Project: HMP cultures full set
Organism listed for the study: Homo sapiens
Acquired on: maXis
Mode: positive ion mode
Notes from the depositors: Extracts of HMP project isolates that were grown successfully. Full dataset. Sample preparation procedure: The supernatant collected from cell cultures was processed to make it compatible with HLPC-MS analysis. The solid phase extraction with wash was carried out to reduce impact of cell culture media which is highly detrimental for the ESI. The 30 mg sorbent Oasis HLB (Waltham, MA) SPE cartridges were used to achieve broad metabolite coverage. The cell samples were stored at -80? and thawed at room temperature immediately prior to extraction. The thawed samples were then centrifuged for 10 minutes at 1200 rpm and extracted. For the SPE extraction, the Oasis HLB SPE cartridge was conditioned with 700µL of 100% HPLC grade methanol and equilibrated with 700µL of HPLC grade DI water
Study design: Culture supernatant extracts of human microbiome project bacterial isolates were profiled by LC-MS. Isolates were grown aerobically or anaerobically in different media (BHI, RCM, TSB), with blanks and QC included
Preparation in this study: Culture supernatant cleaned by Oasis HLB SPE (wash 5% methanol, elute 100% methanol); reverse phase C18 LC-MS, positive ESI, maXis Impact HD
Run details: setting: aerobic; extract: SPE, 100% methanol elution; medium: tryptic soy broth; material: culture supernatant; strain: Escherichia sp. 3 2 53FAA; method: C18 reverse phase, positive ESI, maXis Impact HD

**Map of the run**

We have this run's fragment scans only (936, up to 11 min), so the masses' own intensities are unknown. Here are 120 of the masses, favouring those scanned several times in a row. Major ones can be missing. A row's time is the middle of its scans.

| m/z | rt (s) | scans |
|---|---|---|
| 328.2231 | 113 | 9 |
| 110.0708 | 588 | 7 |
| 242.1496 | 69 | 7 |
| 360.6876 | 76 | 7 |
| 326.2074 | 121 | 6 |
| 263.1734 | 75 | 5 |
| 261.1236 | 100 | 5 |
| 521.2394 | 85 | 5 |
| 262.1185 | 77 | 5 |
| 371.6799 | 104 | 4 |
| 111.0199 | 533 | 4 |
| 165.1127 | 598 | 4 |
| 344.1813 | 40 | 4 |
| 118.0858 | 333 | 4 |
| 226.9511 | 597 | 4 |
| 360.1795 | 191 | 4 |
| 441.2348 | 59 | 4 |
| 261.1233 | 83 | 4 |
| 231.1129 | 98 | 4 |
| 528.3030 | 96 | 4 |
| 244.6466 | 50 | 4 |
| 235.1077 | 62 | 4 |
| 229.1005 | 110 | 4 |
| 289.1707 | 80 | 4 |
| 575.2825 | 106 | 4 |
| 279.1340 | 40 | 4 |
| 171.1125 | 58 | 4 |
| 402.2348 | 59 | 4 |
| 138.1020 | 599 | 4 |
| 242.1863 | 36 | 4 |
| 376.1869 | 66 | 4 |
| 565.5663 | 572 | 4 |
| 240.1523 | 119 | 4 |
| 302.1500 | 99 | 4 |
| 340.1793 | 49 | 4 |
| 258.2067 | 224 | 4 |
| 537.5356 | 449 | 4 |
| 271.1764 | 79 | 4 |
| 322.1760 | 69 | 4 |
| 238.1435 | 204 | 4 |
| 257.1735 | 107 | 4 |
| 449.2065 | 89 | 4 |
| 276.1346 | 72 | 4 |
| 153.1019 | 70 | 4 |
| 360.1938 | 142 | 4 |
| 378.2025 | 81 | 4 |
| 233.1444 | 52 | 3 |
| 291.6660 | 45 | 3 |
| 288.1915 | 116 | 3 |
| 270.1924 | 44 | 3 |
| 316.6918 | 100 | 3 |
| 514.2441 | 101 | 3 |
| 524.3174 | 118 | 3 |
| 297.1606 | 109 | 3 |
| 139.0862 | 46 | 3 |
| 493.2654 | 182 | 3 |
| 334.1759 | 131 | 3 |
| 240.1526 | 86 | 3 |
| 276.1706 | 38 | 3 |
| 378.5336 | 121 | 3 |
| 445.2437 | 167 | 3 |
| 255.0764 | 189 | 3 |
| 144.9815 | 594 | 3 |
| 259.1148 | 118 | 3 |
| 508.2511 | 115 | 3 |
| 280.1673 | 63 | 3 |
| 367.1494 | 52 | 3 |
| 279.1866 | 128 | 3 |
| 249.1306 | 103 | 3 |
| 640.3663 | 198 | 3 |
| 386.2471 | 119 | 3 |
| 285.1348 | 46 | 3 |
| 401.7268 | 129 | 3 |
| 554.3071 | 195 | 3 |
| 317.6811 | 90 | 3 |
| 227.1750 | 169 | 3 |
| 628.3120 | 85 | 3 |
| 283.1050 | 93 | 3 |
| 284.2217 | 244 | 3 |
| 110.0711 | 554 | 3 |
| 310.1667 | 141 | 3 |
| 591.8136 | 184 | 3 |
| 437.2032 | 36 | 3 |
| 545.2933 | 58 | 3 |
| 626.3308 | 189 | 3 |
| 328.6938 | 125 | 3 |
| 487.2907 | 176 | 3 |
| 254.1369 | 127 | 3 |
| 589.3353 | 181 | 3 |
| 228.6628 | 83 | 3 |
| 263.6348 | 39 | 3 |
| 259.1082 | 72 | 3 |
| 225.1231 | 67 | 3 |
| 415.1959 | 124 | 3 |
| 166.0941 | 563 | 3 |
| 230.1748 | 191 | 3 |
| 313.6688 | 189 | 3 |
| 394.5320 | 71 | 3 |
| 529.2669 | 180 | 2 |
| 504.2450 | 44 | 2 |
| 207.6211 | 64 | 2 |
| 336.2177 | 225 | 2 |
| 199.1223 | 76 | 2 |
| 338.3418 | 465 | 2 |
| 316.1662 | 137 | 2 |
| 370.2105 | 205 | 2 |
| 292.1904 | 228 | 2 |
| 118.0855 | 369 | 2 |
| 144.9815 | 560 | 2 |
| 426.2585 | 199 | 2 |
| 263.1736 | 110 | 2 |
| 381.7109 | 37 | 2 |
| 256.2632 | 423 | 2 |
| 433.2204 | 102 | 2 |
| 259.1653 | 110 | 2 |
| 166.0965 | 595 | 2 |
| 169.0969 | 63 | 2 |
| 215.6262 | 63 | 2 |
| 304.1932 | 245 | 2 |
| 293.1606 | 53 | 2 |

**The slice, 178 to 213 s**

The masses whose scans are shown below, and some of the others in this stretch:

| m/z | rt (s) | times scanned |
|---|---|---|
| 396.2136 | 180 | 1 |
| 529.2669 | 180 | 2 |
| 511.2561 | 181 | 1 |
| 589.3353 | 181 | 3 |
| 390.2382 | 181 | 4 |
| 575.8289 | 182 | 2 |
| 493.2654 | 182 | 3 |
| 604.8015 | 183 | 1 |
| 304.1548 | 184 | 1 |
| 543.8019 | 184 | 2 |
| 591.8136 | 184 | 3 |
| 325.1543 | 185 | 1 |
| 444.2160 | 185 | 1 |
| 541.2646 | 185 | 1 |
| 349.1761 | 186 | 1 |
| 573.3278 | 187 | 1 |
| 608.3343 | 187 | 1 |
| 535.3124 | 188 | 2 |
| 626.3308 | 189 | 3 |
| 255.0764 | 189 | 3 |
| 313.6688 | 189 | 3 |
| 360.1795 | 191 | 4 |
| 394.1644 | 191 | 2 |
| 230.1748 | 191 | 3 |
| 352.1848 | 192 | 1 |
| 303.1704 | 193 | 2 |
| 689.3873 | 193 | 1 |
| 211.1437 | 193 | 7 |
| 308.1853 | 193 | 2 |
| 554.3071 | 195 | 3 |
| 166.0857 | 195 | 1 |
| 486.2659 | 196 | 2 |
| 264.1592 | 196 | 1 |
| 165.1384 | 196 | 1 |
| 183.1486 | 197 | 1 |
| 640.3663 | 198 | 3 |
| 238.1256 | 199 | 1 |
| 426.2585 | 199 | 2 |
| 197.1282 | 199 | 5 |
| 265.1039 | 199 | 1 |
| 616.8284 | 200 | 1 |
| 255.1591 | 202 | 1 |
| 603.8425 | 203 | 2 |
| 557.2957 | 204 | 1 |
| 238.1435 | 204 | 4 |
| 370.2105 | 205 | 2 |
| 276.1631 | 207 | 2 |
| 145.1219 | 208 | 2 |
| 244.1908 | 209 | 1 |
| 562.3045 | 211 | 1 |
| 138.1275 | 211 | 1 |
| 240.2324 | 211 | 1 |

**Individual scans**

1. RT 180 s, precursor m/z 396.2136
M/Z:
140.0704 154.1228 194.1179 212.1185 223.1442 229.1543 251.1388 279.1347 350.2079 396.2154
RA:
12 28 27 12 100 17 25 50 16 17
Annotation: Likely formula C19H29N3O6 ([M+H]+, ion C19H30N3O6+). Estimated probability 0.74. Class: Carboxylic acids and derivatives.
Annotated peaks:
  140.0704: C7H10NO2+
  154.1228: C9H16NO+
  194.1179: C11H16NO2+
  212.1185: C13H14N3+
  223.1442: C12H19N2O2+ (C7H11NO4 lost)
  229.1543: C11H21N2O3+ (C8H9NO3 lost)
  251.1388: C13H19N2O3+ (C6H11NO3 lost)
  279.1347: C14H19N2O4+ (C5H11NO2 lost)
  350.2079: C18H28N3O4+ (CH2O2 lost)
  396.2154: precursor

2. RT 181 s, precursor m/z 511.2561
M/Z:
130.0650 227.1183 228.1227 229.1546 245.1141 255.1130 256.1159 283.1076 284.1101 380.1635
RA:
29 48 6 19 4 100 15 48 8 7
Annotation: Likely formula C27H34N4O6 ([M+H]+, ion C27H35N4O6+). Estimated probability 0.95.
Annotated peaks:
  130.0650: C9H8N+
  227.1183: C14H15N2O+
  229.1546: C11H21N2O3+
  255.1130: C15H15N2O2+
  283.1076: C16H15N2O3+
  380.1635: C26H22NO2+

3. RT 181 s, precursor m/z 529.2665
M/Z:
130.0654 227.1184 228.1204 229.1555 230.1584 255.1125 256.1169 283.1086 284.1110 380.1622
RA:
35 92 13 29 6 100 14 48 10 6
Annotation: Best ion formula, uncertain: C27H37N4O7+. This ion alone may not settle the call. Estimated probability 0.84.
Annotated peaks:
  130.0654: C9H8N+
  227.1184: C14H15N2O+
  229.1555: C11H21N2O3+
  255.1125: C15H15N2O2+
  283.1086: C16H15N2O3+

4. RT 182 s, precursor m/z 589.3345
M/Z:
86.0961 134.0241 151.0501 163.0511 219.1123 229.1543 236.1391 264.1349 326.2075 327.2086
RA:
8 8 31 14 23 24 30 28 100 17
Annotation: Likely formula C29H44N6O7 ([M+H]+, ion C29H45N6O7+). Estimated probability 0.93.
Annotated peaks:
  86.0961: C5H12N+
  134.0241: C7H4NO2+
  151.0501: C7H7N2O2+
  219.1123: C12H15N2O2+
  229.1543: C11H21N2O3+
  236.1391: C12H18N3O2+
  326.2075: C16H28N3O4+

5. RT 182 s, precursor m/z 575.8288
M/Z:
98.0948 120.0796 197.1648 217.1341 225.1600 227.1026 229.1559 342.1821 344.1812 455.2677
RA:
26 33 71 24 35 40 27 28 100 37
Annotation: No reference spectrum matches. No formula scored well.

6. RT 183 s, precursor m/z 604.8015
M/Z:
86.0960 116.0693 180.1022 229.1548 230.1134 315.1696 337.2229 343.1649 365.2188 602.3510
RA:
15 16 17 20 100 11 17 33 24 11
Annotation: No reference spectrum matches. No formula scored well. Low-mass fragments fit 116.0693 C5H10NO2+, 86.0960 C5H12N+.

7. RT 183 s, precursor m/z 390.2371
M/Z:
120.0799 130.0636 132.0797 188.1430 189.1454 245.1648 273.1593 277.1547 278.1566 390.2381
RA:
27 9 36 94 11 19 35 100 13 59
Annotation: Best ion formula, uncertain: C21H32N3O4+. Estimated probability 0.78.
Annotated peaks:
  130.0636: C9H8N+
  132.0797: C9H10N+
  188.1430: C13H18N+
  245.1648: C15H21N2O+ (C6H11NO3 lost)
  273.1593: C16H21N2O2+ (C5H11NO2 lost)
  277.1547: C15H21N2O3+ (C6H11NO lost)
  390.2381: precursor

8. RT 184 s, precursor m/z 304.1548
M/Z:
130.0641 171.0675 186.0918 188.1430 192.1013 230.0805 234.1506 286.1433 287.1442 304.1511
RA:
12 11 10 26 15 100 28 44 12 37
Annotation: Likely formula C17H21NO4 ([M+H]+, ion C17H22NO4+). Estimated probability 0.82.
Annotated peaks:
  130.0641: C9H8N+ (C8H14O4 lost)
  171.0675: C11H9NO+•
  186.0918: C12H12NO+ (C5H10O3 lost)
  188.1430: C13H18N+ (C4H4O4 lost)
  192.1013: C11H14NO2+ (C6H8O2 lost)
  230.0805: C13H12NO3+ (C4H10O lost)
  286.1433: C17H20NO3+ (H2O lost)
  304.1511: precursor

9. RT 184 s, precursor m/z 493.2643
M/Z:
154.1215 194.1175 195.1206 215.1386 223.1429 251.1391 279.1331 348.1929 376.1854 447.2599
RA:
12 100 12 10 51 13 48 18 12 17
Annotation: Likely formula C24H36N4O7 ([M+H]+, ion C24H37N4O7+). Estimated probability 0.86.
Annotated peaks:
  154.1215: C9H16NO+
  194.1175: C11H16NO2+
  215.1386: C10H19N2O3+
  223.1429: C12H19N2O2+
  251.1391: C13H19N2O3+
  279.1331: C14H19N2O4+
  376.1854: C19H26N3O5+ (C5H11NO2 lost)
  447.2599: C23H35N4O5+ (CH2O2 lost)

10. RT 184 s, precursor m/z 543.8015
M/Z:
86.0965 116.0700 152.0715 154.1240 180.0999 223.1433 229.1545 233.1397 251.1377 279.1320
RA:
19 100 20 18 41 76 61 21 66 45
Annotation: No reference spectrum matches. No formula scored well. Low-mass fragments fit 116.0700 C5H10NO2+, 86.0965 C5H12N+. Possible markers: 86.0965 (leucine or isoleucine immonium).

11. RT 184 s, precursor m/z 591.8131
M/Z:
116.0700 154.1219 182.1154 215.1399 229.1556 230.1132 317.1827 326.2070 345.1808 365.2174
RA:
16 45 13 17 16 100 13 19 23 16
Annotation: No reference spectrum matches. No formula scored well. Low-mass fragments fit 116.0700 C5H10NO2+.

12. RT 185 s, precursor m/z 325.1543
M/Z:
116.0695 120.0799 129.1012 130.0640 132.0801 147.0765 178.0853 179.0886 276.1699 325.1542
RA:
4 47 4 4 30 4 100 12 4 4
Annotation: Likely formula C19H20N2O3 ([M+H]+, ion C19H21N2O3+). Estimated probability 0.89.
Annotated peaks:
  130.0640: C9H8N+ (C10H13NO3 lost)
  132.0801: C9H10N+ (C10H11NO3 lost)
  178.0853: C10H12NO2+ (C9H9NO lost)
  325.1542: precursor
Possible structures for C19H20N2O3 [M+H]+ (probability):
  NC(Cc1ccccc1)C(=O)N1Cc2ccccc2CC1C(=O)O (0.48)
  O=C(O)C(Cc1ccccc1)NC(=O)C1Cc2ccccc2CN1 (0.14)
  not listed (0.38)

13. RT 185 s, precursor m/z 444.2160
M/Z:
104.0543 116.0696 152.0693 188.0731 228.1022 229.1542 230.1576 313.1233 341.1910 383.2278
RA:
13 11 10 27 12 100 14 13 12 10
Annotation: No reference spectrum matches. No formula scored well. Low-mass fragments fit 116.0696 C5H10NO2+.

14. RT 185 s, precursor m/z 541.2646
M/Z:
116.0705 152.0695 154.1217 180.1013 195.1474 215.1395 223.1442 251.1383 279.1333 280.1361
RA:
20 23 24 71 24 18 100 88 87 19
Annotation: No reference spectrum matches. No formula scored well. Low-mass fragments fit 116.0705 C5H10NO2+.

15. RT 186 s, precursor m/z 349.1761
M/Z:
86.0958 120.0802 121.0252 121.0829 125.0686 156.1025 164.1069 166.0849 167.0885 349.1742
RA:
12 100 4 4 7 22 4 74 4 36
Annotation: Likely formula C18H24N2O5 ([M+H]+, ion C18H25N2O5+). Estimated probability 0.85. Class: Carboxylic acids and derivatives.
Annotated peaks:
  86.0958: C5H12N+
  156.1025: C8H14NO2+ (C10H11NO3 lost)
  164.1069: C10H14NO+ (C8H11NO4 lost)
  166.0849: C9H12NO2+ (C9H13NO3 lost)
  349.1742: precursor

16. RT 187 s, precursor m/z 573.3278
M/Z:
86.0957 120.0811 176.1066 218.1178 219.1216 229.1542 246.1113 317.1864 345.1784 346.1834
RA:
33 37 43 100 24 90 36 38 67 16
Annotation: Best ion formula, uncertain: C25H45N6O9+. The call may need more than this one scan. Estimated probability 0.56.
Annotated peaks:
  86.0957: C5H12N+
  176.1066: C11H14NO+
  218.1178: C13H16NO2+
  229.1542: C11H21N2O3+
  246.1113: C14H16NO3+
  317.1864: C18H25N2O3+
  345.1784: C14H25N4O6+

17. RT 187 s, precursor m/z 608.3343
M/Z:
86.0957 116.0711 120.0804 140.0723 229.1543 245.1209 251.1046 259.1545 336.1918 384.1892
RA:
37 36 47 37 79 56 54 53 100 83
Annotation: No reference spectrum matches. No formula scored well. Low-mass fragments fit 116.0711 C5H10NO2+, 86.0957 C5H12N+. Possible markers: 86.0957 (leucine or isoleucine immonium).

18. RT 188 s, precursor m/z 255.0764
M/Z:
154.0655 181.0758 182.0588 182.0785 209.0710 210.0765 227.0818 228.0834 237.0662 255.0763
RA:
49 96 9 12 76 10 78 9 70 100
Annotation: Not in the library, but it fragments like 3-(9H-pyrido(3,4-b)indol-1-yl)propanoic acid (O=C(O)CCc1nccc2c1[nH]c1ccccc12) offset by +13.9793 = +O -H2. Likely C14H10N2O3, observed as [M+H]+. The scaffold is a hypothesis.
Annotated peaks:
  154.0655: C11H8N+ (C3H3NO3 lost)
  181.0758: C12H9N2+ (C2H2O3 lost)
  182.0588: C12H8NO+ (C2H3NO2 lost)
  209.0710: C13H9N2O+ (CH2O2 lost)
  237.0662: C14H9N2O2+ (H2O lost)
  255.0763: precursor

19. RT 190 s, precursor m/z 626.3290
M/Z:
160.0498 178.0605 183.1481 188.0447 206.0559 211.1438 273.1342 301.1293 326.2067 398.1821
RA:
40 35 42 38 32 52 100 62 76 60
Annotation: Likely formula C31H43N7O7 ([M+H]+, ion C31H44N7O7+). Estimated probability 0.96. Class: Carboxylic acids and derivatives.
Annotated peaks:
  160.0498: C8H6N3O+
  178.0605: C8H8N3O2+
  183.1481: C10H19N2O+
  188.0447: C9H6N3O2+
  206.0559: C9H8N3O3+
  211.1438: C11H19N2O2+
  398.1821: C20H24N5O4+

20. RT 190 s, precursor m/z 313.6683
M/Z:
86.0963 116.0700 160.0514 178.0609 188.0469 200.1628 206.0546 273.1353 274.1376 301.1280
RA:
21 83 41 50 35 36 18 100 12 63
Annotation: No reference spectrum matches. No formula scored well. Low-mass fragments fit 86.0963 C5H12N+. Possible markers: 86.0963 (leucine or isoleucine immonium).

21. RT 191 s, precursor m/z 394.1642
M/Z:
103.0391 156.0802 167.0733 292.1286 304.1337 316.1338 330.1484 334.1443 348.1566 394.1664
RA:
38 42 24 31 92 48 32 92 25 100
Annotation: Best ion formula, uncertain: C23H24NO5+. Estimated probability 0.68.
Annotated peaks:
  103.0391: C4H7O3+
  156.0802: C11H10N+
  167.0733: C12H9N+•
  292.1286: C16H20O5+•
  304.1337: C20H18NO2+ (C3H6O3 lost)
  316.1338: C21H18NO2+ (C2H6O3 lost)
  330.1484: C22H20NO2+ (CH2O2 + H2O lost)
  334.1443: C21H20NO3+ (C2H4O2 lost)
  348.1566: C22H22NO3+ (CH2O2 lost)
  394.1664: precursor

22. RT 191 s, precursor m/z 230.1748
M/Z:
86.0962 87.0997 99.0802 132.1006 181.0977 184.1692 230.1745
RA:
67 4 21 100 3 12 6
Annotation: Likely formula C12H23NO3 ([M+H]+, ion C12H24NO3+). Estimated probability 1.00. Class: Carboxylic acids and derivatives.
Annotated peaks:
  86.0962: C5H12N+ (C7H12O3 lost)
  99.0802: C6H11O+ (C6H13NO2 lost)
  132.1006: C6H14NO2+ (C6H10O lost)
  184.1692: C11H22NO+ (CH2O2 lost)
  230.1745: precursor

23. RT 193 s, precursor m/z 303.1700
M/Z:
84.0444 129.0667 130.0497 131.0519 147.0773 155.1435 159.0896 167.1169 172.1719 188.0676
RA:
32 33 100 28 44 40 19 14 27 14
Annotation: Best ion formula, uncertain: C17H23N2O3+. Estimated probability 0.62.
Annotated peaks:
  84.0444: C4H6NO+
  129.0667: C5H9N2O2+ (C12H14O lost)
  130.0497: C5H8NO3+ (C12H15N lost)
  155.1435: C10H19O+ (C7H4N2O2 lost)
  167.1169: C9H15N2O+ (C8H8O2 lost)

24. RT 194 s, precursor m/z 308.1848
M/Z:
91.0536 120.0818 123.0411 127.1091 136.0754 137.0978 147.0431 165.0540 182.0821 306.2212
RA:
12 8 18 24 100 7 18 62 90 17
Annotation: [M+H]+ of C17H25NO4; probably Tyr-C8:0, CCCCCCCC(=O)NC(Cc1ccc(O)cc1)C(=O)O or a near isomer. This scan alone may not settle the call. Estimated probability 0.70.
Annotated peaks:
  91.0536: C7H7+
  136.0754: C8H10NO+ (C9H16O3 lost)
  147.0431: C9H7O2+ (C8H19NO2 lost)
  165.0540: C9H9O3+ (C8H17NO lost)
Possible structures for C17H25NO4 [M+H]+ (probability):
  Tyr-C8:0, CCCCCCCC(=O)NC(Cc1ccc(O)cc1)C(=O)O (0.38)
  CCC(C)CCCC(=O)NC(Cc1ccc(O)cc1)C(=O)O (in silico) (0.03)
  not listed (0.59)

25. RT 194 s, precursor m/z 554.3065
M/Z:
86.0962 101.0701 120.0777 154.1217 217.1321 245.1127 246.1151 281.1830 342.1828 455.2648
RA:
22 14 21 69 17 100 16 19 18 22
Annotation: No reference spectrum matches. No formula scored well. Low-mass fragments fit 101.0701 C4H9N2O+, 86.0962 C5H12N+. Possible markers: 86.0962 (leucine or isoleucine immonium).

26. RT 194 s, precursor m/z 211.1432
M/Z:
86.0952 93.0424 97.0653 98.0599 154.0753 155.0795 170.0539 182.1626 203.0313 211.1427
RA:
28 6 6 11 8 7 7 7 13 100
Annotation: Likely formula C11H18N2O2 ([M+H]+, ion C11H19N2O2+).

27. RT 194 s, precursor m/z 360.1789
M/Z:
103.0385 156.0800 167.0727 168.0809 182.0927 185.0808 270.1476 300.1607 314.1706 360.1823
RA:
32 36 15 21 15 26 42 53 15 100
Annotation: Best ion formula, uncertain: C20H26NO5+. This scan alone may not settle the call. Estimated probability 0.81.
Annotated peaks:
  103.0385: C4H7O3+
  156.0800: C11H10N+
  167.0727: C12H9N+•
  168.0809: C12H10N+ (C8H16O5 lost)
  182.0927: C10H14O3+•
  185.0808: C9H13O4+ (C11H13NO lost)
  270.1476: C17H20NO2+ (C3H6O3 lost)
  300.1607: C18H22NO3+ (C2H4O2 lost)
  360.1823: precursor

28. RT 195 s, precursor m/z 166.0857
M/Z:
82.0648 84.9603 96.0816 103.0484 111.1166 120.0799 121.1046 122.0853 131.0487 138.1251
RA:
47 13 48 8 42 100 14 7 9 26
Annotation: Likely formula C9H11NO2 ([M+H]+, ion C9H12NO2+). Estimated probability 0.98.
Annotated peaks:
  82.0648: C5H8N+ (C4H4O2 lost)
  96.0816: C6H10N+ (C3H2O2 lost)
  131.0487: C9H7O+ (H2O + NH3 lost)
Possible structures for C9H11NO2 [M+H]+ (probability):
  Phenylalanine, NC(Cc1ccccc1)C(=O)O (0.37)
  not listed (0.63)

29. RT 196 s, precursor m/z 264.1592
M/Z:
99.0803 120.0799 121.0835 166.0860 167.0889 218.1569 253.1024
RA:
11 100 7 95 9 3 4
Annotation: [M+H]+, C15H21NO3, O=C(CCCCC)NC(Cc1ccccc1)C(=O)O, Phe-C6:0 [level 2].
Annotated peaks:
  99.0803: C6H11O+ (piece *C(=O)CCCCC)
  166.0860: C9H12NO2+ (piece *NC(Cc1ccccc1)C(=O)O)

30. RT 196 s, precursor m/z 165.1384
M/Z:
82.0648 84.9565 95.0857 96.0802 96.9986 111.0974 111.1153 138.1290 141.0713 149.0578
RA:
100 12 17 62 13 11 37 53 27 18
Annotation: Best ion formula, uncertain: C10H17N2+. This scan alone may not settle the call. Estimated probability 0.89.
Annotated peaks:
  82.0648: C5H8N+ (C5H9N lost)
  95.0857: C7H11+ (C3H6N2 lost)
  96.0802: C6H10N+ (C4H7N lost)
  111.1153: C8H15+ (C2H2N2 lost)
Possible structures for C10H16N2 [M+H]+ (probability):
  2,2,5,5-tetramethylhexanedinitrile, CC(C)(C#N)CCC(C)(C)C#N (0.08)
  2,5-diisocyano-2,5-dimethylhexane, [C-]#[N+]C(C)(C)CCC(C)(C)[N+]#[C-] (0.06)
  not listed (0.86)

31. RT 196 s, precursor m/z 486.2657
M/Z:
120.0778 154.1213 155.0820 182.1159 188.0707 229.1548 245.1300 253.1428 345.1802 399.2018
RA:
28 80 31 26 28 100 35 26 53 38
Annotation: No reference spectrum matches. No formula scored well.

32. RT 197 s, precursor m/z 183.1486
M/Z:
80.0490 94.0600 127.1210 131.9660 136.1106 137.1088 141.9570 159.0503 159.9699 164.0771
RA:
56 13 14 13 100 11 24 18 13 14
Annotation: Best ion formula, uncertain: C10H19N2O+. Estimated probability 0.64.
Annotated peaks:
  80.0490: C5H6N+ (C5H13NO lost)
  136.1106: C9H14N+ (CH5NO lost)
Possible structures for C10H18N2O [M+H]+ (probability):
  3-amino-1-(1-propan-2-ylpyrrol-2-yl)propan-1-ol, CC(C)n1cccc1C(O)CCN (0.17)
  NCC12CC1COC21CCCNC1 (0.04)
  not listed (0.79)

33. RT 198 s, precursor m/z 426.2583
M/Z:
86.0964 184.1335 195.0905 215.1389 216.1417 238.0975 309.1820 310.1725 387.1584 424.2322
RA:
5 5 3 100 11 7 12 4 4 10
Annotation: Likely formula C21H35N3O6 ([M+H]+, ion C21H36N3O6+). Estimated probability 0.74.
Annotated peaks:
  86.0964: C5H12N+
  184.1335: C10H18NO2+
  215.1389: C10H19N2O3+

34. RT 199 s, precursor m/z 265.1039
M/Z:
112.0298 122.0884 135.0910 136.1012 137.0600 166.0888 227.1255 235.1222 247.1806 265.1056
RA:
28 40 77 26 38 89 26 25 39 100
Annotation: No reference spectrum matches. No formula scored well. Low-mass fragments fit 135.0910 C8H11N2+.

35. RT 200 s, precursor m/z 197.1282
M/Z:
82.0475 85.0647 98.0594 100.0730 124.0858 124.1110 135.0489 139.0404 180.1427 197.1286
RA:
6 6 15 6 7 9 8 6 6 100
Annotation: Likely formula C10H16N2O2 ([M+H]+, ion C10H17N2O2+).

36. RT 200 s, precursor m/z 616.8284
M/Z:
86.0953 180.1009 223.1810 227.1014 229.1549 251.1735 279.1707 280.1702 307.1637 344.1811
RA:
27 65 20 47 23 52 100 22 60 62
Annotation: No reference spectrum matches. No formula scored well. Low-mass fragments fit 86.0953 C5H12N+. Possible markers: 86.0953 (leucine or isoleucine immonium).

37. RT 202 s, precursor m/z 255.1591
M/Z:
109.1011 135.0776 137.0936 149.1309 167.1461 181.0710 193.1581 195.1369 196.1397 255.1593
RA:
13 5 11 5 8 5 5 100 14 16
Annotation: Likely formula C14H22O4 ([M+H]+, ion C14H23O4+). This scan alone may not settle the call. Estimated probability 0.73.
Annotated peaks:
  109.1011: C8H13+ (C6H10O4 lost)
  149.1309: C11H17+ (C3H6O4 lost)
  193.1581: C13H21O+ (CH2O3 lost)
  195.1369: C12H19O2+ (C2H4O2 lost)
  255.1593: precursor

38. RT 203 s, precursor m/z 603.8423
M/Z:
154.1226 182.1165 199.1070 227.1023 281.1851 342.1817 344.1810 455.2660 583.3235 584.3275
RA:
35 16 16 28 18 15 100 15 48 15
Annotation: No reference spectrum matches. No formula scored well.

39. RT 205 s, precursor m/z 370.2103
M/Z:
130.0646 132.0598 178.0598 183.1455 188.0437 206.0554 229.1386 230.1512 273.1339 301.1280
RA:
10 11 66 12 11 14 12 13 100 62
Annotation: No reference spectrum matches. No formula scored well. Low-mass fragments fit 130.0646 C9H8N+.

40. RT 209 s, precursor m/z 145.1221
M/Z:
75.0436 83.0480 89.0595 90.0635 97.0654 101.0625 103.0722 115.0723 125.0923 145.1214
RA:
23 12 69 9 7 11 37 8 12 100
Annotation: Likely formula C8H16O2 ([M+H]+, ion C8H17O2+). Estimated probability 0.94.
Annotated peaks:
  75.0436: C3H7O2+ (C5H10 lost)
  83.0480: C5H7O+
  97.0654: C6H9O+
  145.1214: precursor
Possible structures for C8H16O2 [M+H]+ (probability):
  octanoate, CCCCCCCC(=O)O (0.38)
  Methyl heptanoate, CCCCCCC(=O)OC (0.23)
  Hexyl acetate, CCCCCCOC(C)=O (0.11)
  not listed (0.28)

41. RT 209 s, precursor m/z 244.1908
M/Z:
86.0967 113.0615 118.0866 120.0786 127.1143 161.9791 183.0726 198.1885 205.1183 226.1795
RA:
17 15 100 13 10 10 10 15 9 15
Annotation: Likely formula C13H25NO3 ([M+H]+, ion C13H26NO3+). Estimated probability 0.91.
Annotated peaks:
  86.0967: C5H12N+ (C8H14O3 lost)
  118.0866: C5H12NO2+ (C8H14O lost)
  226.1795: C13H24NO2+ (H2O lost)
Possible structures for C13H25NO3 [M+H]+ (probability):
  Val-C8:0, CCCCCCCC(=O)NC(C(=O)O)C(C)C (0.16)
  2-[(3-ethyl-4-methylpentanoyl)amino]-3-methylbutanoic acid, CCC(CC(=O)NC(C(=O)O)C(C)C)C(C)C (0.08)
  3-methyl-2-(3,4,4-trimethylpentanoylamino)butanoic acid, CC(C)C(NC(=O)CC(C)C(C)(C)C)C(=O)O (0.06)
  CC(C)CCCCC(=O)NC(C(=O)O)C(C)C (in silico) (0.03)
  not listed (0.67)

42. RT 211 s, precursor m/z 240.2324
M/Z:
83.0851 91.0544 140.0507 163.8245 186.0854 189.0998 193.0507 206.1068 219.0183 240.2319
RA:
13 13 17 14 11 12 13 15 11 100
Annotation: Best ion formula, uncertain: C15H30NO+. This scan alone may not settle the call.

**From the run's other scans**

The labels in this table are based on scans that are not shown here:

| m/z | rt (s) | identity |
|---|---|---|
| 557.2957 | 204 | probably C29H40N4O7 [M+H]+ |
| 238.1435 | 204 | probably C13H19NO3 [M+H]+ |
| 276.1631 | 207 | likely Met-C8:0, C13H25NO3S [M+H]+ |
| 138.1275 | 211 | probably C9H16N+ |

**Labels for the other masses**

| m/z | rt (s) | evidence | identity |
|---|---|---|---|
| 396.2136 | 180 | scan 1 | probably C19H29N3O6 [M+H]+ |
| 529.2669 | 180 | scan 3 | tentatively C27H37N4O7+ |
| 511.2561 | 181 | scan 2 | probably C27H34N4O6 [M+H]+ |
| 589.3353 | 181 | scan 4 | probably C29H44N6O7 [M+H]+ |
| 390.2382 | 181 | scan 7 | tentatively C21H32N3O4+ |
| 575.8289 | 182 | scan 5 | not assigned |
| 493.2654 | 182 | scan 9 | probably C24H36N4O7 [M+H]+ |
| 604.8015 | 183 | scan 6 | not assigned |
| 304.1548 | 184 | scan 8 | probably C17H21NO4 [M+H]+ |
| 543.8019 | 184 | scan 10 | not assigned |
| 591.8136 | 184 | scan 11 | not assigned |
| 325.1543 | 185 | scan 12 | probably C19H20N2O3 [M+H]+ |
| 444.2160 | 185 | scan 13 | not assigned |
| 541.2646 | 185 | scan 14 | not assigned |
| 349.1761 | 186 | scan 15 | probably C18H24N2O5 [M+H]+ |
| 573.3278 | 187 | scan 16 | tentatively C25H45N6O9+ |
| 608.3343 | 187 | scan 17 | not assigned |
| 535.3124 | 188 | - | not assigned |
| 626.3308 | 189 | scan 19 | probably C31H43N7O7 [M+H]+ |
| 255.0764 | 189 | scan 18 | probably C14H10N2O3 [M+H]+ |
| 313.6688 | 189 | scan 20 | not assigned |
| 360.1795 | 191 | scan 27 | tentatively C20H26NO5+ |
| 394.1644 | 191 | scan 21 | tentatively C23H24NO5+ |
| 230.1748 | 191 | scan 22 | probably C12H23NO3 [M+H]+ |
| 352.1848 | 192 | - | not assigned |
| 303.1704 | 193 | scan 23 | tentatively C17H23N2O3+ |
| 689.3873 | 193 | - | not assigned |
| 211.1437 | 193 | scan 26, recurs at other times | probably C11H18N2O2 [M+H]+ (perhaps background, or a peak's tail) |
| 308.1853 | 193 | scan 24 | likely Tyr-C8:0 or an isomer, C17H25NO4 [M+H]+ |
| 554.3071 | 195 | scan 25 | not assigned |
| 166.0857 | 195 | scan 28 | probably C9H11NO2 [M+H]+ |
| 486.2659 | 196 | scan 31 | not assigned |
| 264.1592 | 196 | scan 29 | putatively Phe-C6:0, C15H21NO3 [M+H]+ |
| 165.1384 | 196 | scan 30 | tentatively C10H17N2+ |
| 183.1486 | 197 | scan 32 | tentatively C10H19N2O+ |
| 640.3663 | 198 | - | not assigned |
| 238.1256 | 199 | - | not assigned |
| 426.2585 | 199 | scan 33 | probably C21H35N3O6 [M+H]+ |
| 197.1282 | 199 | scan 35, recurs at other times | probably C10H16N2O2 [M+H]+ (perhaps background, or a peak's tail) |
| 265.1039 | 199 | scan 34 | not assigned |
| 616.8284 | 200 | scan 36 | not assigned |
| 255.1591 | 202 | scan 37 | probably C14H22O4 [M+H]+ |
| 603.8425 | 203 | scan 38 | not assigned |
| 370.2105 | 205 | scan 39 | not assigned |
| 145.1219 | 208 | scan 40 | probably C8H16O2 [M+H]+ |
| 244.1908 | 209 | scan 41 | probably C13H25NO3 [M+H]+ |
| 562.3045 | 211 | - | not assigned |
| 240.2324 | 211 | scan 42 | tentatively C15H30NO+ |